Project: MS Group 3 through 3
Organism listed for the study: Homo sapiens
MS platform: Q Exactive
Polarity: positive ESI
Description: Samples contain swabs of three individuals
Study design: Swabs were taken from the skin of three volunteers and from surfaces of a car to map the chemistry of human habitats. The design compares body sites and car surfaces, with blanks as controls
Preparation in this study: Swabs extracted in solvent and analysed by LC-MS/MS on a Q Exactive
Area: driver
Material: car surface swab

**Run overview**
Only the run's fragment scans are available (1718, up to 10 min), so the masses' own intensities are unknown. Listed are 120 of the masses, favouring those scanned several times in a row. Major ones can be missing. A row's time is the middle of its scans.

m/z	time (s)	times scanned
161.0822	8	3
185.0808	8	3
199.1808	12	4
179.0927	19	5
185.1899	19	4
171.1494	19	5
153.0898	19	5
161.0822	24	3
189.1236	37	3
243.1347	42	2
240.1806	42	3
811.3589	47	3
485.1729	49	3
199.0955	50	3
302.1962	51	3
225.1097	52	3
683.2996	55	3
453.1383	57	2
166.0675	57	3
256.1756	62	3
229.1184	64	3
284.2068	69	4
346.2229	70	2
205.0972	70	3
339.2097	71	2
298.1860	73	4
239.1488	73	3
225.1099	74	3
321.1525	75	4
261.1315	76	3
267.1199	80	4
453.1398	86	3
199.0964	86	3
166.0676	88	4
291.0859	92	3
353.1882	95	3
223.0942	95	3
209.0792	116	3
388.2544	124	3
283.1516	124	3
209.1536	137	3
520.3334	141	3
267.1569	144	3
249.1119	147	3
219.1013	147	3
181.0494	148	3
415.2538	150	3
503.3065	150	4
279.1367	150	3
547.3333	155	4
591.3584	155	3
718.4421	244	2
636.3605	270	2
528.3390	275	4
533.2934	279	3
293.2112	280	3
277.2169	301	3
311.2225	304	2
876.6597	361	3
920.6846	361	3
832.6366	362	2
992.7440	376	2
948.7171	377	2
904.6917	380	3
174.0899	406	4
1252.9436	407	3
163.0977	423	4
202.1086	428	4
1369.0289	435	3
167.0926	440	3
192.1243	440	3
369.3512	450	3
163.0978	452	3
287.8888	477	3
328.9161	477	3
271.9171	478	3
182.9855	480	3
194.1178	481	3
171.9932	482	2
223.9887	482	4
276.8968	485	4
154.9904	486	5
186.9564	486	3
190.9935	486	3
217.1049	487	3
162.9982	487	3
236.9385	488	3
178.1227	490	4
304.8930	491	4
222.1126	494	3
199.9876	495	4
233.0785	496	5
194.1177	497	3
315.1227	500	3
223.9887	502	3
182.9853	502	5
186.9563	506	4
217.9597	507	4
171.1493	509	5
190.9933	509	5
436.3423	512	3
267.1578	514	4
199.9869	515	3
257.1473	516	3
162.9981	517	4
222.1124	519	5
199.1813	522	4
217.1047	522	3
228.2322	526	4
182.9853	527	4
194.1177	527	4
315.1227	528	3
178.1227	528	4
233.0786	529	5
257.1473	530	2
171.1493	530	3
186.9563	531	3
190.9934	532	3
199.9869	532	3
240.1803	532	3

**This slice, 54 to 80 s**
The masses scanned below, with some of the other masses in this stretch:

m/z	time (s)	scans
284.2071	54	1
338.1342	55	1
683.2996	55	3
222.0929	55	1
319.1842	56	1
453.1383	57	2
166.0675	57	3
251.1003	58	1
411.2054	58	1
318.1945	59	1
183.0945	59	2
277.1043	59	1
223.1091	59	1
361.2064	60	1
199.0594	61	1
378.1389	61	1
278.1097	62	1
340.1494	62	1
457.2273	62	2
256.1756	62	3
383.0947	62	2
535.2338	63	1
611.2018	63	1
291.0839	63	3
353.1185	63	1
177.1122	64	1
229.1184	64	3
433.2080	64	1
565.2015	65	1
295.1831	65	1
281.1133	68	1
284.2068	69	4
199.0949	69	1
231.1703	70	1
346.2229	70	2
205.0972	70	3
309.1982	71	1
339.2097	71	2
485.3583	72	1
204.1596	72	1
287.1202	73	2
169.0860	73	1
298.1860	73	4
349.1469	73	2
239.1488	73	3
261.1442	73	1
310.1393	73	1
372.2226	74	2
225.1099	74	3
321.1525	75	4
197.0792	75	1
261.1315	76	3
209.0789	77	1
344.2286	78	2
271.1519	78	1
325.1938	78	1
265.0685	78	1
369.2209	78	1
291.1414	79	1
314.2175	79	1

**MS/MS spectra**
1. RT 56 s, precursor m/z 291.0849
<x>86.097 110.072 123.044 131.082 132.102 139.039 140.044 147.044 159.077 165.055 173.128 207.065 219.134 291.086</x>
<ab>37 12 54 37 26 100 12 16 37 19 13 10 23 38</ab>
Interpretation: Low-mass fragments fit 159.077 C6H11N2O3+, 132.102 C6H14NO2+, 131.082 C5H11N2O2+, 123.044 C7H7O2+, 86.097 C5H12N+. Possible markers: 86.097 (leucine or isoleucine immonium). No formula scored well. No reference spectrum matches.

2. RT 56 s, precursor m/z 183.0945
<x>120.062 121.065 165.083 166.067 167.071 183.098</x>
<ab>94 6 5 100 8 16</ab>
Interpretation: Tentatively eflornithine, NCCCC(N)(C(=O)O)C(F)F or a related isomer (C6H12F2N2O2, [M+H]+). (p = 0.67). Class: Carboxylic acids and derivatives.
Structure candidates for C6H12F2N2O2 [M+H]+, most likely first:
eflornithine, NCCCC(N)(C(=O)O)C(F)F: 50%
(2,5-diamino-1,1-difluoropentan-2-yl) formate, NCCCC(N)(OC=O)C(F)F: 4%
not listed: 46%
Peaks:
120.062: C5H8F2N+ (loss of CH5NO2)
165.083: C6H11F2N2O+ (loss of H2O)
166.067: C6H10F2NO2+ (loss of NH3)

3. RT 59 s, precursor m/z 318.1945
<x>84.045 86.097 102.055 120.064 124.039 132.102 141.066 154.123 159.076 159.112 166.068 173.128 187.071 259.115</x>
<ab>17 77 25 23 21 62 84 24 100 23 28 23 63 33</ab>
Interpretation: Low-mass fragments fit 154.123 C9H16NO+, 141.066 C6H9N2O2+, 132.102 C6H14NO2+, 102.055 C4H8NO2+, 86.097 C5H12N+, 84.045 C4H6NO+. Possible markers: 86.097 (leucine or isoleucine immonium), 84.045 (glutamate or glutamine fragment). No formula scored well. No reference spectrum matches.

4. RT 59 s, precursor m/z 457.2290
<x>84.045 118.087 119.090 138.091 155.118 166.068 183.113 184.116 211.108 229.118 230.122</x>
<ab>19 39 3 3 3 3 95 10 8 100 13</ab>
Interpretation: Tentative composition C20H33N4O8+. (p = 0.79). Class: Carboxylic acids and derivatives.
Peaks:
84.045: C4H6NO+
118.087: C5H12NO2+
183.113: C9H15N2O2+
211.108: C10H15N2O3+
229.118: C10H17N2O4+

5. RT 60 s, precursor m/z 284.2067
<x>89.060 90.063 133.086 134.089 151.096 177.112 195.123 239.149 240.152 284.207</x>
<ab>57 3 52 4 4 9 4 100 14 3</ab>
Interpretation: Tentatively 3,6,9,12,15-Pentaoxaheptadecan-1-ol, CCOCCOCCOCCOCCOCCO (C12H26O6, [M+NH4]+). (p = 0.55). Class: Organooxygen compounds.
Structure candidates for C12H26O6 [M+NH4]+, most likely first:
3,6,9,12,15-Pentaoxaheptadecan-1-ol, CCOCCOCCOCCOCCOCCO: 55%
not listed: 45%
Peaks:
89.060: C4H9O2+
151.096: C6H15O4+
239.149: C10H23O6+ (loss of C2H7N)
284.207: C12H30NO6+ precursor

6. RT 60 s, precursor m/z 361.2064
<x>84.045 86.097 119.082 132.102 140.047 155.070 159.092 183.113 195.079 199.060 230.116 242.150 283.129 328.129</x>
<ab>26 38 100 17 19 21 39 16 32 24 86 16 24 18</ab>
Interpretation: C15H29N4O6+; most likely C15H28N4O6 as [M+H]+. No structure assigned. (p = 0.93).
Peaks:
84.045: C4H6NO+
86.097: C5H12N+
119.082: C4H11N2O2+
132.102: C6H14NO2+
140.047: C7H8O3+•
155.070: C8H11O3+
159.092: C10H11N2+
183.113: C9H15N2O2+
195.079: C12H9N3+•
199.060: C9H11O5+
242.150: C11H20N3O3+
283.129: C13H19N2O5+

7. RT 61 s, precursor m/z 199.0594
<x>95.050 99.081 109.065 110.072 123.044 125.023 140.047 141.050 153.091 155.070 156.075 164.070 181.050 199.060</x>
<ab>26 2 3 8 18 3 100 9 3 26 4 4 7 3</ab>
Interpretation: Level 2: Syringic acid | C9H10O5 | [M+H]+ | COc1cc(C(=O)O)cc(OC)c1O. Belongs to Benzene and substituted derivatives.
Peaks:
95.050: C6H7O+
123.044: C7H7O2+ (loss of C2H4O3)
125.023: C6H5O3+ (loss of C3H6O2)
140.047: C7H8O3+•
155.070: C8H11O3+ (loss of CO2)
181.050: C9H9O4+ (loss of H2O)
199.060: C9H11O5+ precursor

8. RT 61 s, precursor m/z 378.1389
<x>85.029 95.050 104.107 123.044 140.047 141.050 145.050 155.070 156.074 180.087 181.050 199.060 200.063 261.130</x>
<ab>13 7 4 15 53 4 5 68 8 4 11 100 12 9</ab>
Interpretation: [M+NH4]+ of C15H20O10: Glucosyringic acid, COc1cc(C(=O)O)cc(OC)c1OC1OC(CO)C(O)C(O)C1O, or an isomer much like it. (p = 0.94). Class: Tannins.
Structure candidates for C15H20O10 [M+NH4]+, most likely first:
Glucosyringic acid, COc1cc(C(=O)O)cc(OC)c1OC1OC(CO)C(O)C(O)C1O: 40%
Benzoic acid + 1O, 2MeO, O-Hex, COc1cc(C(=O)OC2OC(CO)C(O)C(O)C2O)cc(OC)c1O: 12%
not listed: 48%
Peaks:
85.029: C4H5O2+
95.050: C6H7O+
123.044: C7H7O2+
140.047: C7H8O3+•
145.050: C6H9O4+
155.070: C8H11O3+
180.087: C6H14NO5+
181.050: C9H9O4+
199.060: C9H11O5+

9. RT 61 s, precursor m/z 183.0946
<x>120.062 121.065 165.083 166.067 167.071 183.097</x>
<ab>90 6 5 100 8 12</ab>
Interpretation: Tentatively eflornithine, NCCCC(N)(C(=O)O)C(F)F or a related isomer (C6H12F2N2O2, [M+H]+). (p = 0.67). Class: Carboxylic acids and derivatives.
Structure candidates for C6H12F2N2O2 [M+H]+, most likely first:
eflornithine, NCCCC(N)(C(=O)O)C(F)F: 50%
(2,5-diamino-1,1-difluoropentan-2-yl) formate, NCCCC(N)(OC=O)C(F)F: 4%
not listed: 46%
Peaks:
120.062: C5H8F2N+ (loss of CH5NO2)
165.083: C6H11F2N2O+ (loss of H2O)
166.067: C6H10F2NO2+ (loss of NH3)

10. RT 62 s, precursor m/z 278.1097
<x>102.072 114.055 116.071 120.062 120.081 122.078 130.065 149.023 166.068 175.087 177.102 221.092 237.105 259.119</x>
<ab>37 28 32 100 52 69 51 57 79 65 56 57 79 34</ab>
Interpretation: Low-mass fragments fit 120.081 C8H10N+, 116.071 C5H10NO2+, 114.055 C5H8NO2+. Possible markers: 120.081 (phenylalanine immonium). No formula scored well. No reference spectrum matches.

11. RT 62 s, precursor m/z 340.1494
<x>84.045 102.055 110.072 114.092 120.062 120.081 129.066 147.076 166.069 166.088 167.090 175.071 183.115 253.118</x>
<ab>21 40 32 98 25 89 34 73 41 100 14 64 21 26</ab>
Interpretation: Ion formula C15H22N3O6+; adduct and structure open. (p = 1.00).
Peaks:
84.045: C4H6NO+
102.055: C4H8NO2+
110.072: C5H8N3+
114.092: C6H12NO+
120.081: C8H10N+
129.066: C5H9N2O2+
147.076: C5H11N2O3+
175.071: C6H11N2O4+
253.118: C12H17N2O4+ (loss of C3H5NO2)

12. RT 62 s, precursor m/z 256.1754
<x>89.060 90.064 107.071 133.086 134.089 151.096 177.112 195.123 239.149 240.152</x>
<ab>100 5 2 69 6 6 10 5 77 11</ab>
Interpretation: C10H22O6, seen as [M+NH4]+; assigned to pentaethylene glycol, OCCOCCOCCOCCOCCO. (p = 0.91). Class: Organooxygen compounds.
Structure candidates for C10H22O6 [M+NH4]+, most likely first:
pentaethylene glycol, OCCOCCOCCOCCOCCO: 91%
not listed: 9%
Peaks:
89.060: C4H9O2+ (*CCOCCO)
151.096: C6H15O4+ (*OCCOCCOCCO)
195.123: C8H19O5+ (*OCCOCCOCCOCCO)
239.149: C10H23O6+ (loss of NH3)

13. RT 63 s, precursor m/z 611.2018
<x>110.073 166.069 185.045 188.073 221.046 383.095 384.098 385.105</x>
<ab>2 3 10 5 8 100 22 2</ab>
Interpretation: C32H33F2N2O6S+ fits the precursor's mass; [M+H]+ of C32H32F2N2O6S. Structure not assigned.
Peaks:
188.073: C5H12F2NO4+

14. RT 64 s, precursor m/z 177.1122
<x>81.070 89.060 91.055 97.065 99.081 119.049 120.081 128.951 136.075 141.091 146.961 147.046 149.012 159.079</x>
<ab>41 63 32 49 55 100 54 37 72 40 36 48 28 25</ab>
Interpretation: Possibly a dimer of the ion at 89.060. Neutral losses: 2 H2O to 141.091. Low-mass fragments fit 120.081 C8H10N+, 99.081 C6H11O+, 89.060 C4H9O2+. Possible markers: 120.081 (phenylalanine immonium), 89.060 (polyethylene glycol unit). No formula scored well. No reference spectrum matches.

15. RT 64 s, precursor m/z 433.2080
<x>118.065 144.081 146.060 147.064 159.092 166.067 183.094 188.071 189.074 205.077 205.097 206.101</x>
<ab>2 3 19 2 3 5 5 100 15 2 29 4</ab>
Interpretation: C21H29N4O6+; most likely C21H28N4O6 as [M+H]+. No structure assigned. (p = 0.98).
Peaks:
146.060: C9H8NO+
188.071: C11H10NO2+
205.097: C11H13N2O2+

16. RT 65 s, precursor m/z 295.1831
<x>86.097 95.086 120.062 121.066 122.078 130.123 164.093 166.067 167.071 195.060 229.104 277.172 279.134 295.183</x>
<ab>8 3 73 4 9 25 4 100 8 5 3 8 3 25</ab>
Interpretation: Low-mass fragments fit 130.123 C7H16NO+, 86.097 C5H12N+. No formula scored well. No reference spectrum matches.

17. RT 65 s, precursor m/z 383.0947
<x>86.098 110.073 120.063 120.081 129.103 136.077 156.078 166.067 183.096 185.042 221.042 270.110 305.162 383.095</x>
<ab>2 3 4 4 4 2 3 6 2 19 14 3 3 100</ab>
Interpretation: Elutes with scan 8, and the two masses fit one molecule, C15H20O10, as [M+NH4]+ there and [M+Na]+ here. Going by this scan only: Neutral losses: C6H10O5 to 221.042. Low-mass fragments fit 129.103 C6H13N2O+, 120.081 C8H10N+. Possible markers: 120.081 (phenylalanine immonium). No formula scored well. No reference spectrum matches.

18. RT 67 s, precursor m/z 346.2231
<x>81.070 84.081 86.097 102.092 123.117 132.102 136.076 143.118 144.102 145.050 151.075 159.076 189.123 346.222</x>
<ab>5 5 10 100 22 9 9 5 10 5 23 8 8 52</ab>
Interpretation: C17H32NO6+; most likely C17H31NO6 as [M+H]+. No structure assigned. This scan alone may not settle the call. (p = 0.86).
Structure candidates for C17H31NO6 [M+H]+, most likely first:
CC1(C)CC(OC(=O)CCC(=O)OCCO)CC(C)(C)N1CCO (in silico): 13%
CC1(C)CC(OCCOC(=O)CCC(=O)O)CC(C)(C)N1CCO (in silico): 4%
not listed: 83%
Peaks:
81.070: C6H9+
84.081: C5H10N+
86.097: C5H12N+
102.092: C5H12NO+
123.117: C9H15+
132.102: C6H14NO2+
136.076: C8H10NO+
144.102: C7H14NO2+
145.050: C6H9O4+
151.075: C9H11O2+
346.222: C17H32NO6+ precursor

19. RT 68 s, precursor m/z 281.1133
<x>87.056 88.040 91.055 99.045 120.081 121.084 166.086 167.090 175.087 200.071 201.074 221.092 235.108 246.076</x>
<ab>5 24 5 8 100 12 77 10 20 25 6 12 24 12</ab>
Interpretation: Putatively Asp-Phe (C13H16N2O5, [M+H]+): NC(CC(=O)O)C(=O)NC(Cc1ccccc1)C(=O)O. Belongs to Organic acids and derivatives > Carboxylic acids and derivatives.
Peaks:
88.040: C3H6NO2+
91.055: C7H7+ benzyl/tropylium
120.081: C8H10N+ phenylalanine immonium
166.086: C9H12NO2+ (*NC(Cc1ccccc1)C(=O)O)
175.087: C10H11N2O+
200.071: C12H10NO2+
221.092: C11H13N2O3+ (*C(N)C(=O)NC(Cc1ccccc1)C(=O)O)
235.108: C12H15N2O3+ (loss of CH2O2)
246.076: C13H12NO4+ (loss of H2O + NH3)

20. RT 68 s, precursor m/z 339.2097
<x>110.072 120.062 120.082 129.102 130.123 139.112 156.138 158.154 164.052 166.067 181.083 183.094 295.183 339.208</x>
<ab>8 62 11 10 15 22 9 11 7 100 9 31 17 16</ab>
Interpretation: Low-mass fragments fit 156.138 C9H18NO+, 130.123 C7H16NO+. No formula scored well. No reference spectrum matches.

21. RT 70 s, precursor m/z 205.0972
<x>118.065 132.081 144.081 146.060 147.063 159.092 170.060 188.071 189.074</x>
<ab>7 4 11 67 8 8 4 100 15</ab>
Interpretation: Tryptophan, C11H12N2O2, [M+H]+, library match (level 2). SMILES NC(Cc1c[nH]c2ccccc12)C(=O)O Ambiguous: O=C(O)CNCc1c[nH]c2ccccc12 fits too. Compound class: Organoheterocyclic compounds > Indoles and derivatives.
Peaks:
118.065: C8H8N+ (loss of C3H5NO2)
132.081: C9H10N+ (loss of C2H3NO2)
144.081: C10H10N+ (loss of CH3NO2)
146.060: C9H8NO+ (loss of C2H5NO)
159.092: C10H11N2+ (loss of CH2O2)
170.060: C11H8NO+ (loss of H2O + NH3)
188.071: C11H10NO2+ (loss of NH3)

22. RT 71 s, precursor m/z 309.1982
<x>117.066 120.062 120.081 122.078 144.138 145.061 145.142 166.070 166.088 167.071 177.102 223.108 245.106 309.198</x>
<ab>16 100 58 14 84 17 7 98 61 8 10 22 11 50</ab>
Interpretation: Low-mass fragments fit 120.081 C8H10N+. Possible markers: 120.081 (phenylalanine immonium). No formula scored well. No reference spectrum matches.

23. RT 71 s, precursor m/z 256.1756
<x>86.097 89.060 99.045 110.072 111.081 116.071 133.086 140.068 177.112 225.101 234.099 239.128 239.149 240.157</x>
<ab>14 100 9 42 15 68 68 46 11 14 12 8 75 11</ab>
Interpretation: Tentative composition C10H26NO6+. (p = 0.71).
Structure candidates for C10H22O6 [M+NH4]+, most likely first:
pentaethylene glycol, OCCOCCOCCOCCOCCO: 20%
not listed: 80%
Peaks:
86.097: C5H12N+
89.060: C4H9O2+
99.045: C5H7O2+
111.081: C7H11O+
116.071: C5H10NO2+
239.149: C10H23O6+ (loss of NH3)

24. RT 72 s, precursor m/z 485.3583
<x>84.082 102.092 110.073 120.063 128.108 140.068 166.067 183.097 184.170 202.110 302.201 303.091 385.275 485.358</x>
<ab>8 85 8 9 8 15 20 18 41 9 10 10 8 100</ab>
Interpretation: Tentative composition C26H49N2O6+. (p = 0.90).
Structure candidates for C26H48N2O6 [M+H]+, most likely first:
CC1(C)CC(OC(=O)CCC(=O)OC2CC(C)(C)N(CCO)C(C)(C)C2)CC(C)(C)N1CCO: 34%
CCON1C(C)(C)CC(OC(=O)CCC(=O)OC2CC(C)(C)N(OCC)C(C)(C)C2)CC1(C)C: 4%
CC(O)N1C(C)(C)CC(OC(=O)CCC(=O)OC2CC(C)(C)N(C(C)O)C(C)(C)C2)CC1(C)C: 4%
not listed: 58%
Peaks:
102.092: C5H12NO+
184.170: C11H22NO+
385.275: C25H37O3+
485.358: C26H49N2O6+ precursor

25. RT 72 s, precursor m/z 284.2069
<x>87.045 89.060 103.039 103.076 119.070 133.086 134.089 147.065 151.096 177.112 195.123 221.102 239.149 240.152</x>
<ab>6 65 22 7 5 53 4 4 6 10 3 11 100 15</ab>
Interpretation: Tentatively 3,6,9,12,15-Pentaoxaheptadecan-1-ol, CCOCCOCCOCCOCCOCCO (C12H26O6, [M+NH4]+). (p = 0.53). Class: Organooxygen compounds.
Structure candidates for C12H26O6 [M+NH4]+, most likely first:
3,6,9,12,15-Pentaoxaheptadecan-1-ol, CCOCCOCCOCCOCCOCCO: 53%
not listed: 47%
Peaks:
87.045: C4H7O2+
89.060: C4H9O2+
103.039: C4H7O3+
103.076: C5H11O2+
119.070: C5H11O3+
147.065: C6H11O4+
151.096: C6H15O4+
239.149: C10H23O6+ (loss of C2H7N)

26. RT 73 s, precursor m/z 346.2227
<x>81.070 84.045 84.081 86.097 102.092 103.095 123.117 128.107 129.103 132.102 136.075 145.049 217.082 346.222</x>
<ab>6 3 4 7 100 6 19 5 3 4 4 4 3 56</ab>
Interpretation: C17H32NO6+; most likely C17H31NO6 as [M+H]+. No structure assigned. (p = 0.96).
Structure candidates for C17H31NO6 [M+H]+, most likely first:
CC1(C)CC(OC(=O)CCC(=O)OCCO)CC(C)(C)N1CCO (in silico): 16%
CC1(C)CC(OCCOC(=O)CCC(=O)O)CC(C)(C)N1CCO (in silico): 5%
not listed: 79%
Peaks:
81.070: C6H9+
84.081: C5H10N+
86.097: C5H12N+
102.092: C5H12NO+
123.117: C9H15+
128.107: C7H14NO+
132.102: C6H14NO2+
145.049: C6H9O4+
346.222: C17H32NO6+ precursor

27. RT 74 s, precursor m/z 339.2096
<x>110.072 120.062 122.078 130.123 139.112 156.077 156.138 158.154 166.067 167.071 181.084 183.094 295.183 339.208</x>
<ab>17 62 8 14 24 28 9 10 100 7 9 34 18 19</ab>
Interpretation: Low-mass fragments fit 156.077 C6H10N3O2+, 130.123 C7H16NO+. No formula scored well. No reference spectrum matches.

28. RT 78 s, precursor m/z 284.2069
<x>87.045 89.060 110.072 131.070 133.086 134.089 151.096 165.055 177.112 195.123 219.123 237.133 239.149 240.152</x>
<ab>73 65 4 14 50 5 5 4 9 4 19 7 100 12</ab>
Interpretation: Tentative composition C12H30NO6+. (p = 0.63).
Structure candidates for C12H26O6 [M+NH4]+, most likely first:
3,6,9,12,15-Pentaoxaheptadecan-1-ol, CCOCCOCCOCCOCCOCCO: 18%
CCOC(COCCOCCOCCO)OCC (in silico): 3%
not listed: 79%
Peaks:
87.045: C4H7O2+
89.060: C4H9O2+
131.070: C6H11O3+
151.096: C6H15O4+
239.149: C10H23O6+ (loss of C2H7N)

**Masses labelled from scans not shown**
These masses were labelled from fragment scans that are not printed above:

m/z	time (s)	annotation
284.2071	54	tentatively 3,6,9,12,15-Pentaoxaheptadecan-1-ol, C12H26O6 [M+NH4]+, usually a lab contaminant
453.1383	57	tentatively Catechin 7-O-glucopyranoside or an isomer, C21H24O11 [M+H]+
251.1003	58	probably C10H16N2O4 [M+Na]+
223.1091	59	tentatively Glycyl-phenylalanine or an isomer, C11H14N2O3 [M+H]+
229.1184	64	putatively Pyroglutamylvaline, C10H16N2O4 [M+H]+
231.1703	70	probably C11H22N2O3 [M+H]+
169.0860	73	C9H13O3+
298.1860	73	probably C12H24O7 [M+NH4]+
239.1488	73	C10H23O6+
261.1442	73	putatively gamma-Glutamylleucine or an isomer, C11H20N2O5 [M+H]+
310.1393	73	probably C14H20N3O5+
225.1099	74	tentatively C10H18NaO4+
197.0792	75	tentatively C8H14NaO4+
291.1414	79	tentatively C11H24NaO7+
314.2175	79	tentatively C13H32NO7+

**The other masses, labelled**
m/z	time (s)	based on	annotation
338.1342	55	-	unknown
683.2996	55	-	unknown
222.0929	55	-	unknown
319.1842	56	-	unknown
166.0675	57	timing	probably [M+H-NH3]+ of the molecule that gives 183.0945 (tentatively eflornithine or an isomer)
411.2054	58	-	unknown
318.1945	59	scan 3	unknown
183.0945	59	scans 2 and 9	tentatively eflornithine or an isomer, C6H12F2N2O2 [M+H]+
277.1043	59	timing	probably [M+K]+ of the molecule that gives 256.1756 (pentaethylene glycol), usually a lab contaminant
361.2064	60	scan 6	probably C15H28N4O6 [M+H]+
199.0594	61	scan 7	putatively Syringic acid, C9H10O5 [M+H]+
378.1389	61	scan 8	Glucosyringic acid or an isomer, C15H20O10 [M+NH4]+
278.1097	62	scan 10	unknown
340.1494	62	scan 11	C15H22N3O6+
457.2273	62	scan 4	tentatively C20H33N4O8+
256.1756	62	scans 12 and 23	pentaethylene glycol, C10H22O6 [M+NH4]+, usually a lab contaminant
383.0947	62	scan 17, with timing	probably [M+Na]+ of the molecule that gives 378.1389 (Glucosyringic acid or an isomer)
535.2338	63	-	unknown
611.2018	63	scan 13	probably C32H32F2N2O6S [M+H]+
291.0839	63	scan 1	unknown
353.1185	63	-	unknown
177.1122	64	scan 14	unknown
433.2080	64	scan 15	probably C21H28N4O6 [M+H]+
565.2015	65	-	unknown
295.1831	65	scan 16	unknown
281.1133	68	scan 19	putatively Asp-Phe, C13H16N2O5 [M+H]+
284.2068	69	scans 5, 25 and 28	tentatively 3,6,9,12,15-Pentaoxaheptadecan-1-ol, C12H26O6 [M+NH4]+, usually a lab contaminant
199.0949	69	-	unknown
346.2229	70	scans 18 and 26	probably C17H31NO6 [M+H]+
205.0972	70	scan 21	putatively Tryptophan or an isomer, C11H12N2O2 [M+H]+
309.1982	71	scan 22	unknown
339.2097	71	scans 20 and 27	unknown
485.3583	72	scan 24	tentatively C26H49N2O6+
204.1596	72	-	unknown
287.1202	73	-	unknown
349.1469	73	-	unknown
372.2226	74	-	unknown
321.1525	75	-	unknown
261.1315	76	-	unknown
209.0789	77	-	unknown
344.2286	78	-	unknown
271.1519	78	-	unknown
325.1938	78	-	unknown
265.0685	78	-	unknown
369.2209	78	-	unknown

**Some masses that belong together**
- At 59 s, 2 masses probably come from one molecule, tentatively eflornithine or an isomer (C6H12F2N2O2): 183.0945 [M+H]+ and 166.0675 [M+H-NH3]+.
- At 61 s, 2 masses probably come from one molecule, Glucosyringic acid or an isomer (C15H20O10): 378.1389 [M+NH4]+ and 383.0947 [M+Na]+.
- At 62 s, 2 masses probably come from one molecule, pentaethylene glycol (C10H22O6), usually a lab contaminant: 256.1756 [M+NH4]+ and 277.1043 [M+K]+.